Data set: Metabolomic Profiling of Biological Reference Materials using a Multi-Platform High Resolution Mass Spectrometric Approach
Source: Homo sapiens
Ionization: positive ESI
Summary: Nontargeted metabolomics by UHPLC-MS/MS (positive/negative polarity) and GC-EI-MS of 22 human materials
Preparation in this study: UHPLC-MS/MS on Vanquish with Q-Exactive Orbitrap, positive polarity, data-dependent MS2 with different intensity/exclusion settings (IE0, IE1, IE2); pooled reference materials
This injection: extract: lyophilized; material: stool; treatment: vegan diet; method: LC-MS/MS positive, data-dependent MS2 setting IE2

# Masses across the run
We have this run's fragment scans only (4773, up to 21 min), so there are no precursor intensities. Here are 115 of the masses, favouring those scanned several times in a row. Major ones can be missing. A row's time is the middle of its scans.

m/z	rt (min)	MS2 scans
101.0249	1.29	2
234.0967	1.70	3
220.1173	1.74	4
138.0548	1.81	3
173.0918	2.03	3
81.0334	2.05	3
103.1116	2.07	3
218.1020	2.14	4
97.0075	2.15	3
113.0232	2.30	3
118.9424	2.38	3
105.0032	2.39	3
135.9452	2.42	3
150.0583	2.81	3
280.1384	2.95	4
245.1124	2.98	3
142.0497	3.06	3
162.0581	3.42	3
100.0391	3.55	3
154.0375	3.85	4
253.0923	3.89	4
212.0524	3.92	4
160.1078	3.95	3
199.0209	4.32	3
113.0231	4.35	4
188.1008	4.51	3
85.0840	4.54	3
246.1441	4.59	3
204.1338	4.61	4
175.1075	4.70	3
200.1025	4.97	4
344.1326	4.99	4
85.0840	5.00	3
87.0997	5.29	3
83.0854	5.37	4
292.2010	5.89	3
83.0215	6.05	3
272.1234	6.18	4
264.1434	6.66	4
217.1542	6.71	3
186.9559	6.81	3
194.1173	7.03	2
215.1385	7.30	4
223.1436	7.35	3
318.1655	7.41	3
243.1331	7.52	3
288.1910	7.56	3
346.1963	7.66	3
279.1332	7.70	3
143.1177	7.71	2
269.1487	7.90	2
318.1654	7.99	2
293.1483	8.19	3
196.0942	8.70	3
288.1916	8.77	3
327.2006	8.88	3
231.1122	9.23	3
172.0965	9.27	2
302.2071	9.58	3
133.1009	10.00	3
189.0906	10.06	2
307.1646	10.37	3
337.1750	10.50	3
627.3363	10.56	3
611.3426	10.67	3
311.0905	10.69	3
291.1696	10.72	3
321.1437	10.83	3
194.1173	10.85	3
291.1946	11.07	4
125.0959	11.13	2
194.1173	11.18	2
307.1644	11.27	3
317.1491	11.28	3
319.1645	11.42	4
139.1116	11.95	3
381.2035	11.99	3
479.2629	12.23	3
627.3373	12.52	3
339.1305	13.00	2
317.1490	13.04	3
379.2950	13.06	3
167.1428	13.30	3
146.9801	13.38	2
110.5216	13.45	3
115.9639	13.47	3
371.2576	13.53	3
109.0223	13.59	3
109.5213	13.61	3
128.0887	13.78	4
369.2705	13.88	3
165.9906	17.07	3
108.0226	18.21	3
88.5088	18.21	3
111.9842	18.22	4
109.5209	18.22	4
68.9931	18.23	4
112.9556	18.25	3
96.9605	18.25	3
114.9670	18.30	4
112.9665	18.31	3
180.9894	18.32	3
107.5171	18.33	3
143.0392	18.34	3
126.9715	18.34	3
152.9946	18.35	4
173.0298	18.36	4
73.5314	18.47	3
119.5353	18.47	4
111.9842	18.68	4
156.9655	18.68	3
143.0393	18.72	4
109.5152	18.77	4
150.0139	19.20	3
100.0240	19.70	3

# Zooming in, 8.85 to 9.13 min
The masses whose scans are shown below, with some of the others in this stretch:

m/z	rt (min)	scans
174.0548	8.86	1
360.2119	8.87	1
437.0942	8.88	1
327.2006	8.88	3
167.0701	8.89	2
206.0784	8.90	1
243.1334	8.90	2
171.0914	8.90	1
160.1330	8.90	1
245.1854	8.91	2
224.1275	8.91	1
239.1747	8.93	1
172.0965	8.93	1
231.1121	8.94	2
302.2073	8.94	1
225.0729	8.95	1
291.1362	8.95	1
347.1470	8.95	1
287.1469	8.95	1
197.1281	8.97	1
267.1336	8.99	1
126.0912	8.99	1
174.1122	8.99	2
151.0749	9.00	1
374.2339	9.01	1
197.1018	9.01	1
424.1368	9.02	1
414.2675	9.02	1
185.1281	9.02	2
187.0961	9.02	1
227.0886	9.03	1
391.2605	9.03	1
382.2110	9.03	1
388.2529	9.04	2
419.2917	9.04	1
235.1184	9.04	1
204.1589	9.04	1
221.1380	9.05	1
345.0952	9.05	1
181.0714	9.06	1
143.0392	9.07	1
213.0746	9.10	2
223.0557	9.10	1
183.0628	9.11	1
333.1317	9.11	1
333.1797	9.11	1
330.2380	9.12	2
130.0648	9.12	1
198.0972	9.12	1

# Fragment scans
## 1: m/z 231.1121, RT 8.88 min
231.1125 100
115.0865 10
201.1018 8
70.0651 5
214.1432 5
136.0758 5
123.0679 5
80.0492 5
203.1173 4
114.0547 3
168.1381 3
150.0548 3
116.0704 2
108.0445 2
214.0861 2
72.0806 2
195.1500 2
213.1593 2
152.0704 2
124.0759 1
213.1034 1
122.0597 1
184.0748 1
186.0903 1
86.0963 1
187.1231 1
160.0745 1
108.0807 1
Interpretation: Likely formula C13H14N2O2 ([M+H]+, ion C13H15N2O2+).
Annotated peaks: 70.0651 C4H8N+ (loss of C9H7NO2) | 72.0806 C4H10N+ (loss of C9H5NO2) | 80.0492 C5H6N+ (loss of C8H9NO2) | 108.0445 C6H6NO+ (loss of C7H9NO) | 108.0807 C7H10N+ (loss of C6H5NO2) | 114.0547 C5H8NO2+ (loss of C8H7N) | 115.0865 C5H11N2O+ (loss of C8H4O) | 116.0704 C5H10NO2+ (loss of C8H5N) | 122.0597 C7H8NO+ (loss of C6H7NO) | 123.0679 C7H9NO+• | 124.0759 C7H10NO+ (loss of C6H5NO) | 136.0758 C8H10NO+ (loss of C5H5NO) | 150.0548 C8H8NO2+ (loss of C5H7N) | 152.0704 C8H10NO2+ (loss of C5H5N) | 160.0745 C10H10NO+ (loss of C3H5NO) | 184.0748 C12H10NO+ (loss of CH5NO) | 186.0903 C12H12NO+ (loss of CH3NO) | 187.1231 C12H15N2+ (loss of CO2) | 201.1018 C12H13N2O+ (loss of CH2O) | 203.1173 C12H15N2O+ (loss of CO) | 214.0861 C13H12NO2+ (loss of NH3) | 231.1125 C13H15N2O2+ precursor

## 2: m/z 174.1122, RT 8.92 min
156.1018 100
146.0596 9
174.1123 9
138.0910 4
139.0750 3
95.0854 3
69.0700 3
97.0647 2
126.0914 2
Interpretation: Likely formula C8H15NO3 ([M+H]+, ion C8H16NO3+).
Annotated peaks: 156.1018 C8H14NO2+ (loss of H2O) | 174.1123 C8H16NO3+ precursor

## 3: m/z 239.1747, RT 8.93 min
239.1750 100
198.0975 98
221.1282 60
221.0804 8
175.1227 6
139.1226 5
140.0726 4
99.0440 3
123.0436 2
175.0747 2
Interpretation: Tentative composition C13H23N2O2+. Another ion of the same compound would help confirm this. Some main peaks are unassigned, so the spectrum may be mixed.

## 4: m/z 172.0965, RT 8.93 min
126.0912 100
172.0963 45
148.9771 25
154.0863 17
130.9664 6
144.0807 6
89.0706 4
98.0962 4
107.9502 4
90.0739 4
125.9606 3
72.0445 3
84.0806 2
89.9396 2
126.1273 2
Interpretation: Likely formula C8H13NO3 ([M+H]+, ion C8H14NO3+).
Annotated peaks: 126.0912 C7H12NO+ (loss of CH2O2) | 154.0863 C8H12NO2+ (loss of H2O) | 172.0963 C8H14NO3+ precursor

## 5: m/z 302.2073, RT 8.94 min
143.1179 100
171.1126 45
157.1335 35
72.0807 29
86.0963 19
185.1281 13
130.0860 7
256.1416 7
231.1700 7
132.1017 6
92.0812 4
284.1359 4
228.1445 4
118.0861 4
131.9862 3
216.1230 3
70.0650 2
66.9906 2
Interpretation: Likely formula C14H27N3O4 ([M+H]+, ion C14H28N3O4+).
Structure candidates for C14H27N3O4 [M+H]+, most likely first: Ala-Val-Ile, CCC(C)C(NC(=O)C(NC(=O)C(C)N)C(C)C)C(=O)O, p=0.17 | Ala-Val-Leu, CC(C)CC(NC(=O)C(NC(=O)C(C)N)C(C)C)C(=O)O, p=0.12 | none of these, p=0.71
Annotated peaks: 72.0807 C4H10N+ | 86.0963 C5H12N+ | 130.0860 C6H12NO2+ (loss of C8H16N2O2) | 132.1017 C6H14NO2+ (loss of C8H14N2O2) | 143.1179 C7H15N2O+ (loss of C7H13NO3) | 157.1335 C8H17N2O+ (loss of C6H11NO3) | 171.1126 C8H15N2O2+ (loss of C6H13NO2) | 185.1281 C9H17N2O2+ (loss of C5H11NO2) | 231.1700 C11H23N2O3+ (loss of C3H5NO)

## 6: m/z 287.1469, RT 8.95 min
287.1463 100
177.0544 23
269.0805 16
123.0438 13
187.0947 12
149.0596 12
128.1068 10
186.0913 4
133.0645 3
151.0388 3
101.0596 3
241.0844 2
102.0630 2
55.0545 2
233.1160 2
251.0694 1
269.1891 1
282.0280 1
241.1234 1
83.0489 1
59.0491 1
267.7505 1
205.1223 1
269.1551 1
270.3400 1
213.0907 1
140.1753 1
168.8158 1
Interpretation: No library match. Formula: undetermined. Low-mass fragments fit 128.1068 C7H14NO+, 123.0438 C7H7O2+, 101.0596 C5H9O2+, 55.0545 C4H7+.

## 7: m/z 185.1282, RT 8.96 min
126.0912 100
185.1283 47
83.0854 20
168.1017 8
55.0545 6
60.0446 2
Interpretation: Ion formula C9H17N2O2+; adduct and structure open.
Annotated peaks: 55.0545 C4H7+ (loss of C5H10N2O2) | 83.0854 C6H11+ (loss of C3H6N2O2) | 126.0912 C7H12NO+ (loss of C2H5NO) | 168.1017 C9H14NO2+ (loss of NH3) | 185.1283 C9H17N2O2+ precursor

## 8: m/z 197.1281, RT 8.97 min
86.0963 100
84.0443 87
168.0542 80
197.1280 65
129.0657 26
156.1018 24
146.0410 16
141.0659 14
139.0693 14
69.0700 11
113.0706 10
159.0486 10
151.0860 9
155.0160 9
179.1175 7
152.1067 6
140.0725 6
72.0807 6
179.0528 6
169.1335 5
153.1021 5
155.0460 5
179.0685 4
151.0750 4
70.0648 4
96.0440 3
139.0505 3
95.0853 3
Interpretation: Ion formula C10H17N2O2+; adduct and structure open. May be an in-source fragment.
Annotated peaks: 69.0700 C5H9+ (loss of C5H8N2O2) | 72.0807 C4H10N+ (loss of C6H7NO2) | 84.0443 C4H6NO+ (loss of C6H11NO) | 86.0963 C5H12N+ (loss of C5H5NO2) | 113.0706 C5H9N2O+ (loss of C5H8O) | 129.0657 C5H9N2O2+ (loss of C5H8) | 141.0659 C6H9N2O2+ (loss of C4H8) | 151.0750 C9H11O2+ (loss of CH6N2) | 151.0860 C8H11N2O+ (loss of C2H6O) | 152.1067 C9H14NO+ (loss of CH3NO) | 153.1021 C8H13N2O+ (loss of C2H4O) | 156.1018 C8H14NO2+ (loss of C2H3N) | 169.1335 C9H17N2O+ (loss of CO) | 179.1175 C10H15N2O+ (loss of H2O) | 197.1280 C10H17N2O2+ precursor

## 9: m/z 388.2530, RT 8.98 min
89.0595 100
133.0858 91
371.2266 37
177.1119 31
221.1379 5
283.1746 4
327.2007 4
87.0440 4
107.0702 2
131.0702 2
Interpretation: Octaethylene glycol, OCCOCCOCCOCCOCCOCCOCCOCCO; C16H34O9, [M+NH4]+. No standard was run. Class: Organooxygen compounds.
Structure candidates for C16H34O9 [M+NH4]+, most likely first: Octaethylene glycol, OCCOCCOCCOCCOCCOCCOCCOCCO, p=0.91 | none of these, p=0.09
Annotated peaks: 89.0595 C4H9O2+ | 133.0858 C6H13O3+ | 177.1119 C8H17O4+ | 371.2266 C16H35O9+ (loss of NH3)

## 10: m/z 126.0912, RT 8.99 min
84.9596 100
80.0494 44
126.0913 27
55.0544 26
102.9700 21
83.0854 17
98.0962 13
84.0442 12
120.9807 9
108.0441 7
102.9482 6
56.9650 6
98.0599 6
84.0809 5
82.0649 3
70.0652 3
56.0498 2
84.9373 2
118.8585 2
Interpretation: Tentative composition C7H12NO+.

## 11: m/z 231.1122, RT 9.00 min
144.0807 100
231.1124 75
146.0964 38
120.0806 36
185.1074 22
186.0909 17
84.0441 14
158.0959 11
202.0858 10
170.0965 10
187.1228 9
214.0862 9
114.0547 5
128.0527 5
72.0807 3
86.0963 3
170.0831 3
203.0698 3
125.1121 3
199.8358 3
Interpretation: Ion formula C13H15N2O2+; adduct and structure open.
Annotated peaks: 84.0441 C4H6NO+ (loss of C9H9NO) | 114.0547 C5H8NO2+ (loss of C8H7N) | 120.0806 C8H10N+ (loss of C5H5NO2) | 144.0807 C10H10N+ (loss of C3H5NO2) | 146.0964 C10H12N+ (loss of C3H3NO2) | 158.0959 C11H12N+ (loss of C2H3NO2) | 170.0965 C12H12N+ (loss of CH3NO2) | 185.1074 C12H13N2+ (loss of CH2O2) | 186.0909 C12H12NO+ (loss of CH3NO) | 187.1228 C12H15N2+ (loss of CO2) | 202.0858 C12H12NO2+ (loss of CH3N) | 214.0862 C13H12NO2+ (loss of NH3) | 231.1124 C13H15N2O2+ precursor

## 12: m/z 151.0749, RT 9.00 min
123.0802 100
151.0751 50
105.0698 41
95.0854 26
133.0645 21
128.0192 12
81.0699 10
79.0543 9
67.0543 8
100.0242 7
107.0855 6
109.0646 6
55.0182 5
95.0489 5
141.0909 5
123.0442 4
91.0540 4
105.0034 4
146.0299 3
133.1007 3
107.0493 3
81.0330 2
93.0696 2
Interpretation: Ion formula C9H11O2+; adduct and structure open.
Structure candidates for C9H12O3 [M+H-H2O]+, most likely first: 4-(cyclopenten-1-yl)-4-oxobutanoic acid, O=C(O)CCC(=O)C1=CCCC1, p=0.12 | 3-(4-oxocyclohex-2-en-1-yl)propanoic acid, O=C(O)CCC1C=CC(=O)CC1, p=0.08 | none of these, p=0.80
Annotated peaks: 55.0182 C3H3O+ (loss of C6H8O) | 67.0543 C5H7+ (loss of C4H4O2) | 79.0543 C6H7+ (loss of C3H4O2) | 81.0699 C6H9+ (loss of C3H2O2) | 91.0540 C7H7+ (loss of C2H4O2) | 95.0489 C6H7O+ (loss of C3H4O) | 95.0854 C7H11+ (loss of C2O2) | 105.0698 C8H9+ (loss of CH2O2) | 107.0855 C8H11+ (loss of CO2) | 109.0646 C7H9O+ (loss of C2H2O) | 123.0442 C7H7O2+ (loss of C2H4) | 123.0802 C8H11O+ (loss of CO) | 133.0645 C9H9O+ (loss of H2O) | 151.0751 C9H11O2+ precursor

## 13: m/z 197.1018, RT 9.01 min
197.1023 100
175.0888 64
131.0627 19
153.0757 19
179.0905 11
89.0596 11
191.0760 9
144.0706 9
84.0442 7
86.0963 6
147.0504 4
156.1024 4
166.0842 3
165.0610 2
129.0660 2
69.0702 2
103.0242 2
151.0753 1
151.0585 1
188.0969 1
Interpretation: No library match. Formula: undetermined. Losses from the precursor: H2O to 179.0905. Low-mass fragments fit 153.0757 C5H13O5+, 89.0596 C4H9O2+, 86.0963 C5H12N+, 84.0442 C4H6NO+. Possible markers: 89.0596 (polyethylene glycol unit).

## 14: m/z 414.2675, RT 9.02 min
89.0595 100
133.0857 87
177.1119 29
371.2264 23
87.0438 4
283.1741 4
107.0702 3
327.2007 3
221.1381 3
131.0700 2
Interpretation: Ion formula C18H40NO9+; adduct and structure open.
Structure candidates, most likely first: C=COCCOCCOCCOCCOCCOCCOCCOCCO as [M+NH4]+, p=0.45 | NCCOCCOCCOCCOCCOCCOCCOCCOCCO as [M+H]+, p=0.21 | CCCC(=O)OCCOCCOCCOCCOCCOCCOCCO as [M+NH4]+, p=0.04 | none of these, p=0.30
Annotated peaks: 87.0438 C4H7O2+ | 89.0595 C4H9O2+ | 133.0857 C6H13O3+ | 177.1119 C8H17O4+ | 371.2264 C16H35O9+ (loss of C2H5N)

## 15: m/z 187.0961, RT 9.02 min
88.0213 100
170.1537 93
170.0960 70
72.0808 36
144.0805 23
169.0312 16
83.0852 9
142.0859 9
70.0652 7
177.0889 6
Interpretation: Ion formula C9H15O4+; adduct and structure open. This scan alone may not settle the call. Some main peaks are unassigned, so the spectrum may be mixed.

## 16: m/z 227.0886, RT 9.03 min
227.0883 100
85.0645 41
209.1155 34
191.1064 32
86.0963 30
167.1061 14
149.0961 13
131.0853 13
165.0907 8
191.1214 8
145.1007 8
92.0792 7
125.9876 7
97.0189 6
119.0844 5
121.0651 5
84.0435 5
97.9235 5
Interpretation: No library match. Formula: undetermined. Low-mass fragments fit 85.0645 C5H9O+.

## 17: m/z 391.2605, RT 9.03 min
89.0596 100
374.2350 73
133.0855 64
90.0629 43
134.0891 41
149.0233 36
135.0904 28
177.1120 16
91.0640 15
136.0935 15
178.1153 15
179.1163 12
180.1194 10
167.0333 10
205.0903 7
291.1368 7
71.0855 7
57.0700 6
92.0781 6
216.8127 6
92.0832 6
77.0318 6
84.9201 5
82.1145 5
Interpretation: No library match. Formula candidates: C19H39N2O4S+ 0.58. The first would be C19H38N2O4S as [M+H]+. Assuming C19H39N2O4S+: fragments: 374.2350 C19H36NO4S+, 291.1368 C12H23N2O4S+, 167.0333 C8H7O4+, 149.0233 C8H5O3+, 71.0855 C5H11+, 57.0700 C4H9+. Losses from the precursor: NH3 to 374.2350.

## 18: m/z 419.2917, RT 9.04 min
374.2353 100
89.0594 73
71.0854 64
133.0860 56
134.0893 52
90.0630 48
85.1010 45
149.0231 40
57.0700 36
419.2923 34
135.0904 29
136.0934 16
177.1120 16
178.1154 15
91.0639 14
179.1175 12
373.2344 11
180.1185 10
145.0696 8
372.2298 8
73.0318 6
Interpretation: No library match. Formula: undetermined. Losses from the precursor: C2H7N to 374.2353. Low-mass fragments fit 133.0860 C6H13O3+, 89.0594 C4H9O2+, 85.1010 C6H13+, 71.0854 C5H11+, 57.0700 C4H9+. Possible markers: 133.0860 (polyethylene glycol unit), 89.0594 (polyethylene glycol unit).

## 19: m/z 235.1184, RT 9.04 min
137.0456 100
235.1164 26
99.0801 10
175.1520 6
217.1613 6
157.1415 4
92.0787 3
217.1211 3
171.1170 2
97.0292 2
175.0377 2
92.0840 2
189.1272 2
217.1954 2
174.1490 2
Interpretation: Tentative composition C11H15N4O2+. This scan alone may not settle the call.
Annotated peaks: 99.0801 C6H11O+ (loss of C5H4N4O) | 137.0456 C5H5N4O+ (loss of C6H10O) | 235.1164 C11H15N4O2+ precursor

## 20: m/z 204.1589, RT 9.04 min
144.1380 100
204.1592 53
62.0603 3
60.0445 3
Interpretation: Ion formula C10H22NO3+; adduct and structure open.
Annotated peaks: 144.1380 C8H18NO+ (loss of C2H4O2) | 204.1592 C10H22NO3+ precursor

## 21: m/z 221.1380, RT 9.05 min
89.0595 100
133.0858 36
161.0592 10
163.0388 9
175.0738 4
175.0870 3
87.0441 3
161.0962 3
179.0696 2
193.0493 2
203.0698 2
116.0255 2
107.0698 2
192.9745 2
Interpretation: Likely formula C10H20O5 ([M+H]+, ion C10H21O5+).
Structure candidates, most likely first: 15-Crown-5, C1COCCOCCOCCOCCO1 as [M+H]+, p=0.41 | pentaethylene glycol, OCCOCCOCCOCCOCCO as [M+H-H2O]+, p=0.20 | 1,2,5,8,11-pentaoxacyclopentadecane, C1CCOOCCOCCOCCOC1 as [M+H]+, p=0.05 | none of these, p=0.34
Annotated peaks: 89.0595 C4H9O2+ (loss of C6H12O3) | 133.0858 C6H13O3+ (loss of C4H8O2)

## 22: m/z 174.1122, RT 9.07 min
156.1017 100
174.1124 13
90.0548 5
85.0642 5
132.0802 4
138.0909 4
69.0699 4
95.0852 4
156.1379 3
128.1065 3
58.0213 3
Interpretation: Likely formula C8H15NO3 ([M+H]+, ion C8H16NO3+).
Annotated peaks: 85.0642 C5H9O+ (loss of C3H7NO2) | 90.0548 C3H8NO2+ (loss of C5H8O) | 138.0909 C8H12NO+ (loss of 2 H2O) | 156.1017 C8H14NO2+ (loss of H2O) | 174.1124 C8H16NO3+ precursor

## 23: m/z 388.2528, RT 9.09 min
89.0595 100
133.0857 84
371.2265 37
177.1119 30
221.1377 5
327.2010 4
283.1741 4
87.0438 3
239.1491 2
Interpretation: Octaethylene glycol, OCCOCCOCCOCCOCCOCCOCCOCCO; C16H34O9, [M+NH4]+. No standard was run. Class: Organooxygen compounds.
Structure candidates for C16H34O9 [M+NH4]+, most likely first: Octaethylene glycol, OCCOCCOCCOCCOCCOCCOCCOCCO, p=0.92 | none of these, p=0.08
Annotated peaks: 89.0595 C4H9O2+ | 133.0857 C6H13O3+ | 177.1119 C8H17O4+ | 371.2265 C16H35O9+ (loss of NH3)

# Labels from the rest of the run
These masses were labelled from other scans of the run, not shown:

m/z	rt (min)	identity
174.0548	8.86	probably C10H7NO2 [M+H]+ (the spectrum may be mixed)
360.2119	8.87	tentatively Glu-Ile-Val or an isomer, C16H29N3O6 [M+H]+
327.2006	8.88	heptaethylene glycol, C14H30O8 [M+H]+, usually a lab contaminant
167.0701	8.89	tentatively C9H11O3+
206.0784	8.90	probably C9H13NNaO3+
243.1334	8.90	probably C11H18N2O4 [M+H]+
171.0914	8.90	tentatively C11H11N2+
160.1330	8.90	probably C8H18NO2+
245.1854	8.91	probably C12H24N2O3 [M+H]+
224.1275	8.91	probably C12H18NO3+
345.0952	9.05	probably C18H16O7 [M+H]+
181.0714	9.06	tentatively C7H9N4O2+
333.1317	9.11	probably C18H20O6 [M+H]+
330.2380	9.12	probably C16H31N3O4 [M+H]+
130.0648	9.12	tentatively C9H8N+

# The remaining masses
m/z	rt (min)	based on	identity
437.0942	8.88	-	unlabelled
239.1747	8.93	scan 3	tentatively C13H23N2O2+ (the spectrum may be mixed)
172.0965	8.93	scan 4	probably C8H13NO3 [M+H]+
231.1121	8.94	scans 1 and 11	probably C13H14N2O2 [M+H]+
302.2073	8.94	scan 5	probably C14H27N3O4 [M+H]+
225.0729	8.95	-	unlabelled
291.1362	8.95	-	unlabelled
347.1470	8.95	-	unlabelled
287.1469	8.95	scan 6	unlabelled
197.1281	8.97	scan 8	C10H17N2O2+
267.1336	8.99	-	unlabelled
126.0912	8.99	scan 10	tentatively C7H12NO+
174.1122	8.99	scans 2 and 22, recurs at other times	probably C8H15NO3 [M+H]+ (perhaps background, or a peak's tail)
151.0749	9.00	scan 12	C9H11O2+
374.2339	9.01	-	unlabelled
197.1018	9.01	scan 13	unlabelled
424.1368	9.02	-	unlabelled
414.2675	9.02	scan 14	C18H40NO9+
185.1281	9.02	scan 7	C9H17N2O2+
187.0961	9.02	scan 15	probably C9H15O4+ (the spectrum may be mixed)
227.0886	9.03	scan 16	unlabelled
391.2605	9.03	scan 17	unlabelled
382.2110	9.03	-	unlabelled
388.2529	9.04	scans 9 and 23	Octaethylene glycol, C16H34O9 [M+NH4]+, usually a lab contaminant
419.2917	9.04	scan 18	unlabelled
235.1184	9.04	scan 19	tentatively C11H15N4O2+
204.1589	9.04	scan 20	C10H22NO3+
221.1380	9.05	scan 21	probably C10H20O5 [M+H]+
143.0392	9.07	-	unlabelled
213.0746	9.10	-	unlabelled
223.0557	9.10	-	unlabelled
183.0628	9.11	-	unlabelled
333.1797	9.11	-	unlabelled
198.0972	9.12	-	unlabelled